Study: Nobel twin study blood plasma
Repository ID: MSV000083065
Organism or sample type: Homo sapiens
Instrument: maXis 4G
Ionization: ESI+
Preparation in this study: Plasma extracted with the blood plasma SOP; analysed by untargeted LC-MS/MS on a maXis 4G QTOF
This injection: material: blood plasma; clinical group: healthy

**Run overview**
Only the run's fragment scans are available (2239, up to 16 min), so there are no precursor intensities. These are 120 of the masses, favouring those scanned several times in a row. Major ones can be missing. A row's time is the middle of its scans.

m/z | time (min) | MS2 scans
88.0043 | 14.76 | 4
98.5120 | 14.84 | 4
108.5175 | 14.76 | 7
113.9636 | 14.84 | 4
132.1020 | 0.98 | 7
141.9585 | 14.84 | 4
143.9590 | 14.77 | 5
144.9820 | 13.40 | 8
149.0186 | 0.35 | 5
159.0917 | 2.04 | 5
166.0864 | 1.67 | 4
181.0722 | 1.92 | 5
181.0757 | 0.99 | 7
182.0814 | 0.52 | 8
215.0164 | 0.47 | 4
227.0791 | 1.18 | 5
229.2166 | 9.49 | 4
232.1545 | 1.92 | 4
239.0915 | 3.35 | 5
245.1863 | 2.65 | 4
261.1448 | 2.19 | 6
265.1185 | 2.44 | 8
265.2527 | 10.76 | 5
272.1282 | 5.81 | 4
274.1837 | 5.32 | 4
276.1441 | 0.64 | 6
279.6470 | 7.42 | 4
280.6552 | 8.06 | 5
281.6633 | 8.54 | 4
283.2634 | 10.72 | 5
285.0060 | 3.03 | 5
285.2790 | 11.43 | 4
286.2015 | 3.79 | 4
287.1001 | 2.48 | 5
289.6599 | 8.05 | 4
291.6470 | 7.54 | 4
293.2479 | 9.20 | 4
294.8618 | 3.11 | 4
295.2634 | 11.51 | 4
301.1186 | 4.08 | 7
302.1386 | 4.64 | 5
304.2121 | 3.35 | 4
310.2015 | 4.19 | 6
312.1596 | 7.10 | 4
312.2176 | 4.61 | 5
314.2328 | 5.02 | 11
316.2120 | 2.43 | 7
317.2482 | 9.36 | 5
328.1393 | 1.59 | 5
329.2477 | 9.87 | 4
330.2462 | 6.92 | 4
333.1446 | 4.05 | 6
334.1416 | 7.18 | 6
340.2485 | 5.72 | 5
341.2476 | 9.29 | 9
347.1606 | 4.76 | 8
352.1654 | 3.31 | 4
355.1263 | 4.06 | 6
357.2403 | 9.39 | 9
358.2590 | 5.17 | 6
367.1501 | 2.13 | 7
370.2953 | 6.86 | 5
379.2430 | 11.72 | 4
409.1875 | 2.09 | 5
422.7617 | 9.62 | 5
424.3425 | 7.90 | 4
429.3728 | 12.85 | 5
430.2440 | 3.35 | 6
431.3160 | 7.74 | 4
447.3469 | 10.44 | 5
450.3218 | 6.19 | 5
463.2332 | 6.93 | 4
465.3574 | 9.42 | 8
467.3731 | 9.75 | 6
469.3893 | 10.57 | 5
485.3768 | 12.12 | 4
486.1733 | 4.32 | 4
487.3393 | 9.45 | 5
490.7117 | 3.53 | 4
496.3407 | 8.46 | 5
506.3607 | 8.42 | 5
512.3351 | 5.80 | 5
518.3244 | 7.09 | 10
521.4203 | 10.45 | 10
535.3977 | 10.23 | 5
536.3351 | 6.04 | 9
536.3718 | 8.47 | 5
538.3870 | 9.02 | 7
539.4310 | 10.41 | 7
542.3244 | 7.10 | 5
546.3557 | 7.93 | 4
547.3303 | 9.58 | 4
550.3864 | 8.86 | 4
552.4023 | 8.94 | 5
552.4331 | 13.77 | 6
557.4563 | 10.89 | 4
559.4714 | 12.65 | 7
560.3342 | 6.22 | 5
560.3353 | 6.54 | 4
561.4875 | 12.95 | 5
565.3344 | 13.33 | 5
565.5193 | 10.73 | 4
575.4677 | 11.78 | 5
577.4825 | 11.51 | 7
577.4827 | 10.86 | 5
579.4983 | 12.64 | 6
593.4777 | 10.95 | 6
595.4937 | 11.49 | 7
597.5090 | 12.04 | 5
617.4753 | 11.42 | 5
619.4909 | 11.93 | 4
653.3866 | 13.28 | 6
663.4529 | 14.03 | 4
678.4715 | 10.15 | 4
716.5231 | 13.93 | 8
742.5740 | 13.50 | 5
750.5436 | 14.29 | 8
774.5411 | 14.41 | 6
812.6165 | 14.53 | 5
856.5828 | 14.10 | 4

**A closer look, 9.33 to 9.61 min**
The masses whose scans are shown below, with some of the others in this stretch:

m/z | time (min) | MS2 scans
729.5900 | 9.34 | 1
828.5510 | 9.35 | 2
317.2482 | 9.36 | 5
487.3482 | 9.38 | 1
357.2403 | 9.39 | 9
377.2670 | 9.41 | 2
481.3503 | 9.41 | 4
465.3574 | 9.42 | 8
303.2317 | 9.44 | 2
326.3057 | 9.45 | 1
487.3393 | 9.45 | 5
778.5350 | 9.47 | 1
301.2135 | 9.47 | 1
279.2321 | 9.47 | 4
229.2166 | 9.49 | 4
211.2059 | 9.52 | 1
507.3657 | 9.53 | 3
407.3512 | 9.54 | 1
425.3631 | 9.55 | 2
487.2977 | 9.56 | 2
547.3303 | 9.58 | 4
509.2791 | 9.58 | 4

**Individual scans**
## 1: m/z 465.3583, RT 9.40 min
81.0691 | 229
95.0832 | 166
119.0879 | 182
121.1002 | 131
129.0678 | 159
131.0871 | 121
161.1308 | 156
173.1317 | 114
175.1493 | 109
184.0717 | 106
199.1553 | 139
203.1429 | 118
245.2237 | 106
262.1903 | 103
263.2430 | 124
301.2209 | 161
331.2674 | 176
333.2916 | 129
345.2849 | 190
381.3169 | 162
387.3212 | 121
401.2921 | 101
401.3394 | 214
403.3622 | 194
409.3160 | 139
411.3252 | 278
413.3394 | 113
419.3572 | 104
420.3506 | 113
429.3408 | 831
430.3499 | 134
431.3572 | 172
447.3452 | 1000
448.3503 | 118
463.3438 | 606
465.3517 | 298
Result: Composition C28H49O5+; not identified further.

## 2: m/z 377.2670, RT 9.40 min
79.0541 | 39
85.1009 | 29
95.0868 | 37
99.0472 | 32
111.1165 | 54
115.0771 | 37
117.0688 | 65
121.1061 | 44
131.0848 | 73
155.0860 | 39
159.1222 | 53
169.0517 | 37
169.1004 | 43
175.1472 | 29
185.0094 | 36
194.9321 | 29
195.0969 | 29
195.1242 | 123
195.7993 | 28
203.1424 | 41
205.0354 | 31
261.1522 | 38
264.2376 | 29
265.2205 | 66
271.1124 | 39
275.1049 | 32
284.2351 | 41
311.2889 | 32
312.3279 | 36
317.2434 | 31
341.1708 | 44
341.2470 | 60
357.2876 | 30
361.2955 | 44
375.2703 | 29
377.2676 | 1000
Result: Best ion formula, uncertain: C23H37O4+. A better scan would help confirm this.

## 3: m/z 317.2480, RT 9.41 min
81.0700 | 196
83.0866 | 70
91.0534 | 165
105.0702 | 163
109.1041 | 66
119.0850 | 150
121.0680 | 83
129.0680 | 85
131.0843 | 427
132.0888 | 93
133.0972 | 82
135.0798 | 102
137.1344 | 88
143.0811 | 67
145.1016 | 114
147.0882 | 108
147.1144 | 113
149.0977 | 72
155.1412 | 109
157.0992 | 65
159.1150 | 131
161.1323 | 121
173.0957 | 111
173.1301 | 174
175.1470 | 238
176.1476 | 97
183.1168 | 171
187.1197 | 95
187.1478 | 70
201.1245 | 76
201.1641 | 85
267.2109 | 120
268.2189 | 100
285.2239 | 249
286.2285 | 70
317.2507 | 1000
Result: Small ions: 161.1323 C12H17+, 145.1016 C11H13+, 119.0850 C9H11+, 105.0702 C8H9+, 81.0700 C6H9+.

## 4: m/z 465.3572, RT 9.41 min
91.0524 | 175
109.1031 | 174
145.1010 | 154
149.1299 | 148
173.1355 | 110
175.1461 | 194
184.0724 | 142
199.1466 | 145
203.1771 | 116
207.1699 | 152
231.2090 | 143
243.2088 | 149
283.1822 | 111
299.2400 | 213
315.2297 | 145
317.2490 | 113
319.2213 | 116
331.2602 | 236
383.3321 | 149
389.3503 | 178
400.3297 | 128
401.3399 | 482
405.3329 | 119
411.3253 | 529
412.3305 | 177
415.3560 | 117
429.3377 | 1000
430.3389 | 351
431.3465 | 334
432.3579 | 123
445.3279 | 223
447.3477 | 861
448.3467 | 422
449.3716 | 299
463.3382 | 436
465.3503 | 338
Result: Composition C28H49O5+; not identified further.

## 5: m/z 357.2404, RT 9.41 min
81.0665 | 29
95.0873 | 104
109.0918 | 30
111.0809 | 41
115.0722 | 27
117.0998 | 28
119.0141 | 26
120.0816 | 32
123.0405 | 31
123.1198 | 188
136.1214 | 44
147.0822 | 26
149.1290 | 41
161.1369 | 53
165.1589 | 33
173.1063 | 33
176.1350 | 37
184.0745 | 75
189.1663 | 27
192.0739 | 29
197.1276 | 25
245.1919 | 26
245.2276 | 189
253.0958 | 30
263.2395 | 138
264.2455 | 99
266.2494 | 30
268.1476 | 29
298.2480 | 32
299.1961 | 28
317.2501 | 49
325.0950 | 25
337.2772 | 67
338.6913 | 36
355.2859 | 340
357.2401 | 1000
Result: Best ion formula, uncertain: C21H34NaO3+. A better scan would help confirm this.

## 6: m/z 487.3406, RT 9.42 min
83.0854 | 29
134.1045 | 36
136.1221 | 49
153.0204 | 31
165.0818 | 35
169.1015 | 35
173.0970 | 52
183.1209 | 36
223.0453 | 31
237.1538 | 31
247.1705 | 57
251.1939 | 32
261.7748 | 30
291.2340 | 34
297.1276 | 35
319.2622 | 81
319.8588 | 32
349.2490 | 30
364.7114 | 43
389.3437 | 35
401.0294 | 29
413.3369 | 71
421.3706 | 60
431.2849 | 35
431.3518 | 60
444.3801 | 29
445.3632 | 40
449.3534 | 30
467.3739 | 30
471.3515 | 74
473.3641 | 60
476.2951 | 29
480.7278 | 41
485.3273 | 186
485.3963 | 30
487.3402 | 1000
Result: Best ion formula, uncertain: C30H47O5+. A better scan would help confirm this.

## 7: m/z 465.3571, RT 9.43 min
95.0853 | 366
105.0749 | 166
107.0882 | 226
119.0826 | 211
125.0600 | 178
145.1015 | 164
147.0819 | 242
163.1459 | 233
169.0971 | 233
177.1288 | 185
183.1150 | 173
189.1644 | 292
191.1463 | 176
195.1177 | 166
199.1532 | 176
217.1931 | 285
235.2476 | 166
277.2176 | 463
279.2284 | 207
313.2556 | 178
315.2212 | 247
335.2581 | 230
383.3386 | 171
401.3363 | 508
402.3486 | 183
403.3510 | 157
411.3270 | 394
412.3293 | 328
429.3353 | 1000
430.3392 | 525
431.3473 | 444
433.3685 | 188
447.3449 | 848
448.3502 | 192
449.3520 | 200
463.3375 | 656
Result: Composition C28H49O5+; not identified further.

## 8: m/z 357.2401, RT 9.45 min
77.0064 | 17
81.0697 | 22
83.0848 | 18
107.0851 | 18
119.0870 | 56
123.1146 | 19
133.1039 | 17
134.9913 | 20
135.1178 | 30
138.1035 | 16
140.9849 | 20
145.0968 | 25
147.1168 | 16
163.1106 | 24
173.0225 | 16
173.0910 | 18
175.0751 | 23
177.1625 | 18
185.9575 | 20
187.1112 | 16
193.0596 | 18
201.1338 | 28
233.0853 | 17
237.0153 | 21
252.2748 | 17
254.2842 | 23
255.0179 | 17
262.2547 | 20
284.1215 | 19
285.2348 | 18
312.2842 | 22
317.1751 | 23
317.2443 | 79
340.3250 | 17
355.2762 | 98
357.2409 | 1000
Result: Best ion formula, uncertain: C21H34NaO3+.

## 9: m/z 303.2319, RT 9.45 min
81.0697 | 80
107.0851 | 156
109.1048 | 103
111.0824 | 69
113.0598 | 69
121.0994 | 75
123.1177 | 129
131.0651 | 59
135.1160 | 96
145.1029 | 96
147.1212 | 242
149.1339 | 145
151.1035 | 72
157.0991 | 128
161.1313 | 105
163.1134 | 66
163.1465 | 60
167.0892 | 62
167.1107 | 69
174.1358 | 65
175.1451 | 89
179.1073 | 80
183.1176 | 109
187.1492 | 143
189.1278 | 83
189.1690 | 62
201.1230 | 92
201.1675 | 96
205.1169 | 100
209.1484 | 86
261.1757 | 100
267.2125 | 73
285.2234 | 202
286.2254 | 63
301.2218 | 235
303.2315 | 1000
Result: Composition C20H31O2+; not identified further.

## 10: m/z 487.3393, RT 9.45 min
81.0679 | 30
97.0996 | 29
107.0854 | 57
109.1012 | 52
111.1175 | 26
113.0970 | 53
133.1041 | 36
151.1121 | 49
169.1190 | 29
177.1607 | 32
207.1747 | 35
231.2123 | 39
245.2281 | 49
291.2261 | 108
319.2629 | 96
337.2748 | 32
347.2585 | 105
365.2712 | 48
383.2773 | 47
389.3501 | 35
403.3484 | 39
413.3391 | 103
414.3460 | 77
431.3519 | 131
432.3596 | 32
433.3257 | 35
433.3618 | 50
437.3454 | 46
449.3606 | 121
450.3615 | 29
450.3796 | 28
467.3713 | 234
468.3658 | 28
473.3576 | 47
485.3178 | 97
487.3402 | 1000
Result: Best ion formula, uncertain: C28H48NaO5+. Another ion of the same compound would help confirm this.

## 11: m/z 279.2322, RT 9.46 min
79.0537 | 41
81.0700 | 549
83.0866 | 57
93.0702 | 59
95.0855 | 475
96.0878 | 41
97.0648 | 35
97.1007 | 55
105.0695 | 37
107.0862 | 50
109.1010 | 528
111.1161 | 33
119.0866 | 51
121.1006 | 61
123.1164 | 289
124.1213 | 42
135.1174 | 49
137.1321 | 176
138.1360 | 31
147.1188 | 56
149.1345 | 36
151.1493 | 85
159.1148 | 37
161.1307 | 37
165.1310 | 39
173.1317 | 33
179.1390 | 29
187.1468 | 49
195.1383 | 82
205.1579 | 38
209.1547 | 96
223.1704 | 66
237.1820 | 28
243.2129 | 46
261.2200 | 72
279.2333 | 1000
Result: Likely the lipid FA 18:3 (C18H30O2, [M+H]+). Confidence 0.82.
Fragment ions: 279.2333 = C18H31O2+ precursor; 223.1704 = C14H23O2+; 205.1579 = C14H21O+; 195.1383 = C12H19O2+; 137.1321 = C10H17+; 135.1174 = C10H15+; 123.1164 = C9H15+; 121.1006 = C9H13+; 111.1161 = C8H15+; 109.1010 = C8H13+; 107.0862 = C8H11+; 105.0695 = C8H9+; 97.1007 = C7H13+; 97.0648 = C6H9O+; 95.0855 = C7H11+; 93.0702 = C7H9+; 81.0700 = C6H9+; 79.0537 = C6H7+

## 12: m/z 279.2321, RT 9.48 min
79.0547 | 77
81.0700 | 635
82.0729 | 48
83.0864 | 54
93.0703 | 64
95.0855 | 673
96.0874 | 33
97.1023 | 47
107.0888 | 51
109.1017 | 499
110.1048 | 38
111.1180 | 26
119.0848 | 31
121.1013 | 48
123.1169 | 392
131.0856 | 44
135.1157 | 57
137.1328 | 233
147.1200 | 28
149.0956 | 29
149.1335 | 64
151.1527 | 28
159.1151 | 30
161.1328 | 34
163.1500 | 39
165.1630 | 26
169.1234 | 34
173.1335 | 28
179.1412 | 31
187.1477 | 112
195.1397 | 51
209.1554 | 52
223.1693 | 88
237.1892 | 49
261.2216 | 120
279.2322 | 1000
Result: Likely the lipid FA 18:3 (C18H30O2, [M+H]+). Confidence 0.82.
Fragment ions: 279.2322 = C18H31O2+ precursor; 261.2216 = C18H29O+; 223.1693 = C14H23O2+; 169.1234 = C10H17O2+; 161.1328 = C12H17+; 149.1335 = C11H17+; 149.0956 = C10H13O+; 137.1328 = C10H17+; 131.0856 = C10H11+; 123.1169 = C9H15+; 121.1013 = C9H13+; 119.0848 = C9H11+; 109.1017 = C8H13+; 95.0855 = C7H11+; 93.0703 = C7H9+; 83.0864 = C6H11+; 81.0700 = C6H9+; 79.0547 = C6H7+

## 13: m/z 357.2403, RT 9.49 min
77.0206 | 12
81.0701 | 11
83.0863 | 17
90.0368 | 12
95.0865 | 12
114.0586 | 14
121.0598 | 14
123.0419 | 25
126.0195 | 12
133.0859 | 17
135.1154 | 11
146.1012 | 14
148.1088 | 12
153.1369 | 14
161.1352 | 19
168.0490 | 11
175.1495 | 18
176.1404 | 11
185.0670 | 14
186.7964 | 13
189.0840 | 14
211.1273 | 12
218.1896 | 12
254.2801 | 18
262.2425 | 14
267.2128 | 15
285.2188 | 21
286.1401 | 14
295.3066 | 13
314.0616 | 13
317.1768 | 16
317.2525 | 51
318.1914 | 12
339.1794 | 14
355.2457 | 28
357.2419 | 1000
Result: Best ion formula, uncertain: C21H34NaO3+. A better scan would help confirm this.

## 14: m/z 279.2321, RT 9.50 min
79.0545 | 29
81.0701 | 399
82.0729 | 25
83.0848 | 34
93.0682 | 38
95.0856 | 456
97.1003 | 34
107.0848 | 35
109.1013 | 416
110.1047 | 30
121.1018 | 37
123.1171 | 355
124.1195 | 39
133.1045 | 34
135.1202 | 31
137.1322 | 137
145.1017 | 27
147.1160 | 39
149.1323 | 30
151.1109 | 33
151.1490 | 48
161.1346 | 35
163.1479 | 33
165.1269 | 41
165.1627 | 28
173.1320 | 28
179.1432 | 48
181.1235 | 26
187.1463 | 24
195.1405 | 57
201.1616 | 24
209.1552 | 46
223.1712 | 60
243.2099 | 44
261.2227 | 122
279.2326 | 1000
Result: Likely the lipid FA 18:3 (C18H30O2, [M+H]+). Confidence 0.82.
Fragment ions: 279.2326 = C18H31O2+ precursor; 243.2099 = C18H27+; 179.1432 = C12H19O+; 165.1269 = C11H17O+; 163.1479 = C12H19+; 151.1490 = C11H19+; 151.1109 = C10H15O+; 149.1323 = C11H17+; 147.1160 = C11H15+; 145.1017 = C11H13+; 137.1322 = C10H17+; 123.1171 = C9H15+; 121.1018 = C9H13+; 109.1013 = C8H13+; 107.0848 = C8H11+; 97.1003 = C7H13+; 95.0856 = C7H11+; 83.0848 = C6H11+; 81.0701 = C6H9+; 79.0545 = C6H7+

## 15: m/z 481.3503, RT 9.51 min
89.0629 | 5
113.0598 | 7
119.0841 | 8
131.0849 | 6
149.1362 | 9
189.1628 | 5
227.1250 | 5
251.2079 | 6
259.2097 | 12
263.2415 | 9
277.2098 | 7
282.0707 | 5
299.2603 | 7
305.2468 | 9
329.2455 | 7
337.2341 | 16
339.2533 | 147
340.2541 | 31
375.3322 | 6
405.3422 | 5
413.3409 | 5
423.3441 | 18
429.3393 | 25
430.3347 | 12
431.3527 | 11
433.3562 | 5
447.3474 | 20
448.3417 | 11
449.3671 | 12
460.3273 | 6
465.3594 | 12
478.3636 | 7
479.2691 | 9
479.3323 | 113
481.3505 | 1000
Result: Best ion formula, uncertain: C26H50NaO6+. A better scan would help confirm this.

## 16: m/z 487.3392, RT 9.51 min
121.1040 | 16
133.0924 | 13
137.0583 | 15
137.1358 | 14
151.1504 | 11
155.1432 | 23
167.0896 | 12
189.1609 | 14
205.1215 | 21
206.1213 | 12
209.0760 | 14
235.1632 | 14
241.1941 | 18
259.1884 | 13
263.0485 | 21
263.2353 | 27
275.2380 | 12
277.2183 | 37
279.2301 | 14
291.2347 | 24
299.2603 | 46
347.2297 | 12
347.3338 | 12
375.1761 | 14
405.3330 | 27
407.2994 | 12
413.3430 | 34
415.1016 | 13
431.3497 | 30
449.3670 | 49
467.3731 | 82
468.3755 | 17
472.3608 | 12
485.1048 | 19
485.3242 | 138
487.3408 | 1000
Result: Best ion formula, uncertain: C28H48NaO5+. Another ion of the same compound would help confirm this.

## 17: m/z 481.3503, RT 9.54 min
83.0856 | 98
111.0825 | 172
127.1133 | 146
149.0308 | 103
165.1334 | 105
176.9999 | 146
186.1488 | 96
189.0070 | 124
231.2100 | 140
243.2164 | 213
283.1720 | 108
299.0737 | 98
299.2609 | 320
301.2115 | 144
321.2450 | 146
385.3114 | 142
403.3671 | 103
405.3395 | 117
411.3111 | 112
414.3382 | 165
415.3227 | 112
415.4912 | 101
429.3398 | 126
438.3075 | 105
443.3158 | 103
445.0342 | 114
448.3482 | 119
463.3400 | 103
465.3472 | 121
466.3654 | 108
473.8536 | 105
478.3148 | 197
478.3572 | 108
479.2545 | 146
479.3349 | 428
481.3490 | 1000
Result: Best ion formula, uncertain: C26H50NaO6+. A better scan would help confirm this. Much of the strong signal is not assigned to this ion.

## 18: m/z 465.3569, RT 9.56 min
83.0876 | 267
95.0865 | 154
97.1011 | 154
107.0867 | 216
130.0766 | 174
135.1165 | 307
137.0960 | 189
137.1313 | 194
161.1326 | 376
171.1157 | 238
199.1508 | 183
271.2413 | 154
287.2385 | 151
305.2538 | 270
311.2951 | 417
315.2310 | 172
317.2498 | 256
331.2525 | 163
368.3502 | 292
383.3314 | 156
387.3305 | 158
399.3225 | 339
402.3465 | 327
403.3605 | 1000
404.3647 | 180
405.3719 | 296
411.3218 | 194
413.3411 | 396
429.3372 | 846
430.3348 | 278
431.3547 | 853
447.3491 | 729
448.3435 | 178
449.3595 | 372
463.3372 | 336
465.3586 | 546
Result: Best ion formula, uncertain: C28H49O5+.

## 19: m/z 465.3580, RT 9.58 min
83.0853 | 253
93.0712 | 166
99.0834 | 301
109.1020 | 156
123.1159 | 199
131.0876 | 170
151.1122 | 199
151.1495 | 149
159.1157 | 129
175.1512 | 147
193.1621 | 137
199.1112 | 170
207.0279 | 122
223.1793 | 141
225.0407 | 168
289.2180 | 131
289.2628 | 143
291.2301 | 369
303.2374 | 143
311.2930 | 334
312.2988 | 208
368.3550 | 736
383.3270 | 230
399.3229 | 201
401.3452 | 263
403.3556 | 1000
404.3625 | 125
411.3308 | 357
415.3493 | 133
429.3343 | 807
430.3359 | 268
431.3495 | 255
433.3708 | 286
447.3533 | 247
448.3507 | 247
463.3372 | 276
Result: Best ion formula, uncertain: C28H49O5+.

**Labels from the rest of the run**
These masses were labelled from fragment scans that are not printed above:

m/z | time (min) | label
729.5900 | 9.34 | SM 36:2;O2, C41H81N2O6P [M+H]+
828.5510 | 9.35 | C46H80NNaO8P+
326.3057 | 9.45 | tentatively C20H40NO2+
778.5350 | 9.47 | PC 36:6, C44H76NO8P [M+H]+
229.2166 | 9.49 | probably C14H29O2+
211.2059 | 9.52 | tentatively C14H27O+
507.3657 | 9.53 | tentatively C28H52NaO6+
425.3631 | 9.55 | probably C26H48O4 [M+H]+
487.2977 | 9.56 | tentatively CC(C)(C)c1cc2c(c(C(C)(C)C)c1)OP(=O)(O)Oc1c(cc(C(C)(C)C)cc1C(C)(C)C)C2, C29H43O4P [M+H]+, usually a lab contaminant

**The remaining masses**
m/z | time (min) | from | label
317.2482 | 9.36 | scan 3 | no label
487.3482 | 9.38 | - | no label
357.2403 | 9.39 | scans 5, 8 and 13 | tentatively C21H34NaO3+
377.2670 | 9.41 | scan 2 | tentatively C23H37O4+
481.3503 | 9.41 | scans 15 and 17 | tentatively C26H50NaO6+
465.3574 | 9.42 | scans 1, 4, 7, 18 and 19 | probably C28H49O5+
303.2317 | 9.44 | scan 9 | probably C20H31O2+
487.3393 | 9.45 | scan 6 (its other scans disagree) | tentatively C30H47O5+
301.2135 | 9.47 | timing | probably [M+Na]+ of the molecule that gives 279.2321 (likely FA 18:3)
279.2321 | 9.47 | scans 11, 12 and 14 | likely FA 18:3, C18H30O2 [M+H]+
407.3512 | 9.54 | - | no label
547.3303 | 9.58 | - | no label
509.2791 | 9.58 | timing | probably [M+Na]+ of the molecule that gives 487.2977 (C29H43O4P), usually a lab contaminant

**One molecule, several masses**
- At 9.47 min, 2 masses probably come from one molecule, likely FA 18:3 (C18H30O2): 279.2321 [M+H]+ and 301.2135 [M+Na]+.
- At 9.56 min, 2 masses probably come from one molecule, tentatively CC(C)(C)c1cc2c(c(C(C)(C)C)c1)OP(=O)(O)Oc1c(cc(C(C)(C)C)cc1C(C)(C)C)C2 (C29H43O4P), usually a lab contaminant: 487.2977 [M+H]+ and 509.2791 [M+Na]+.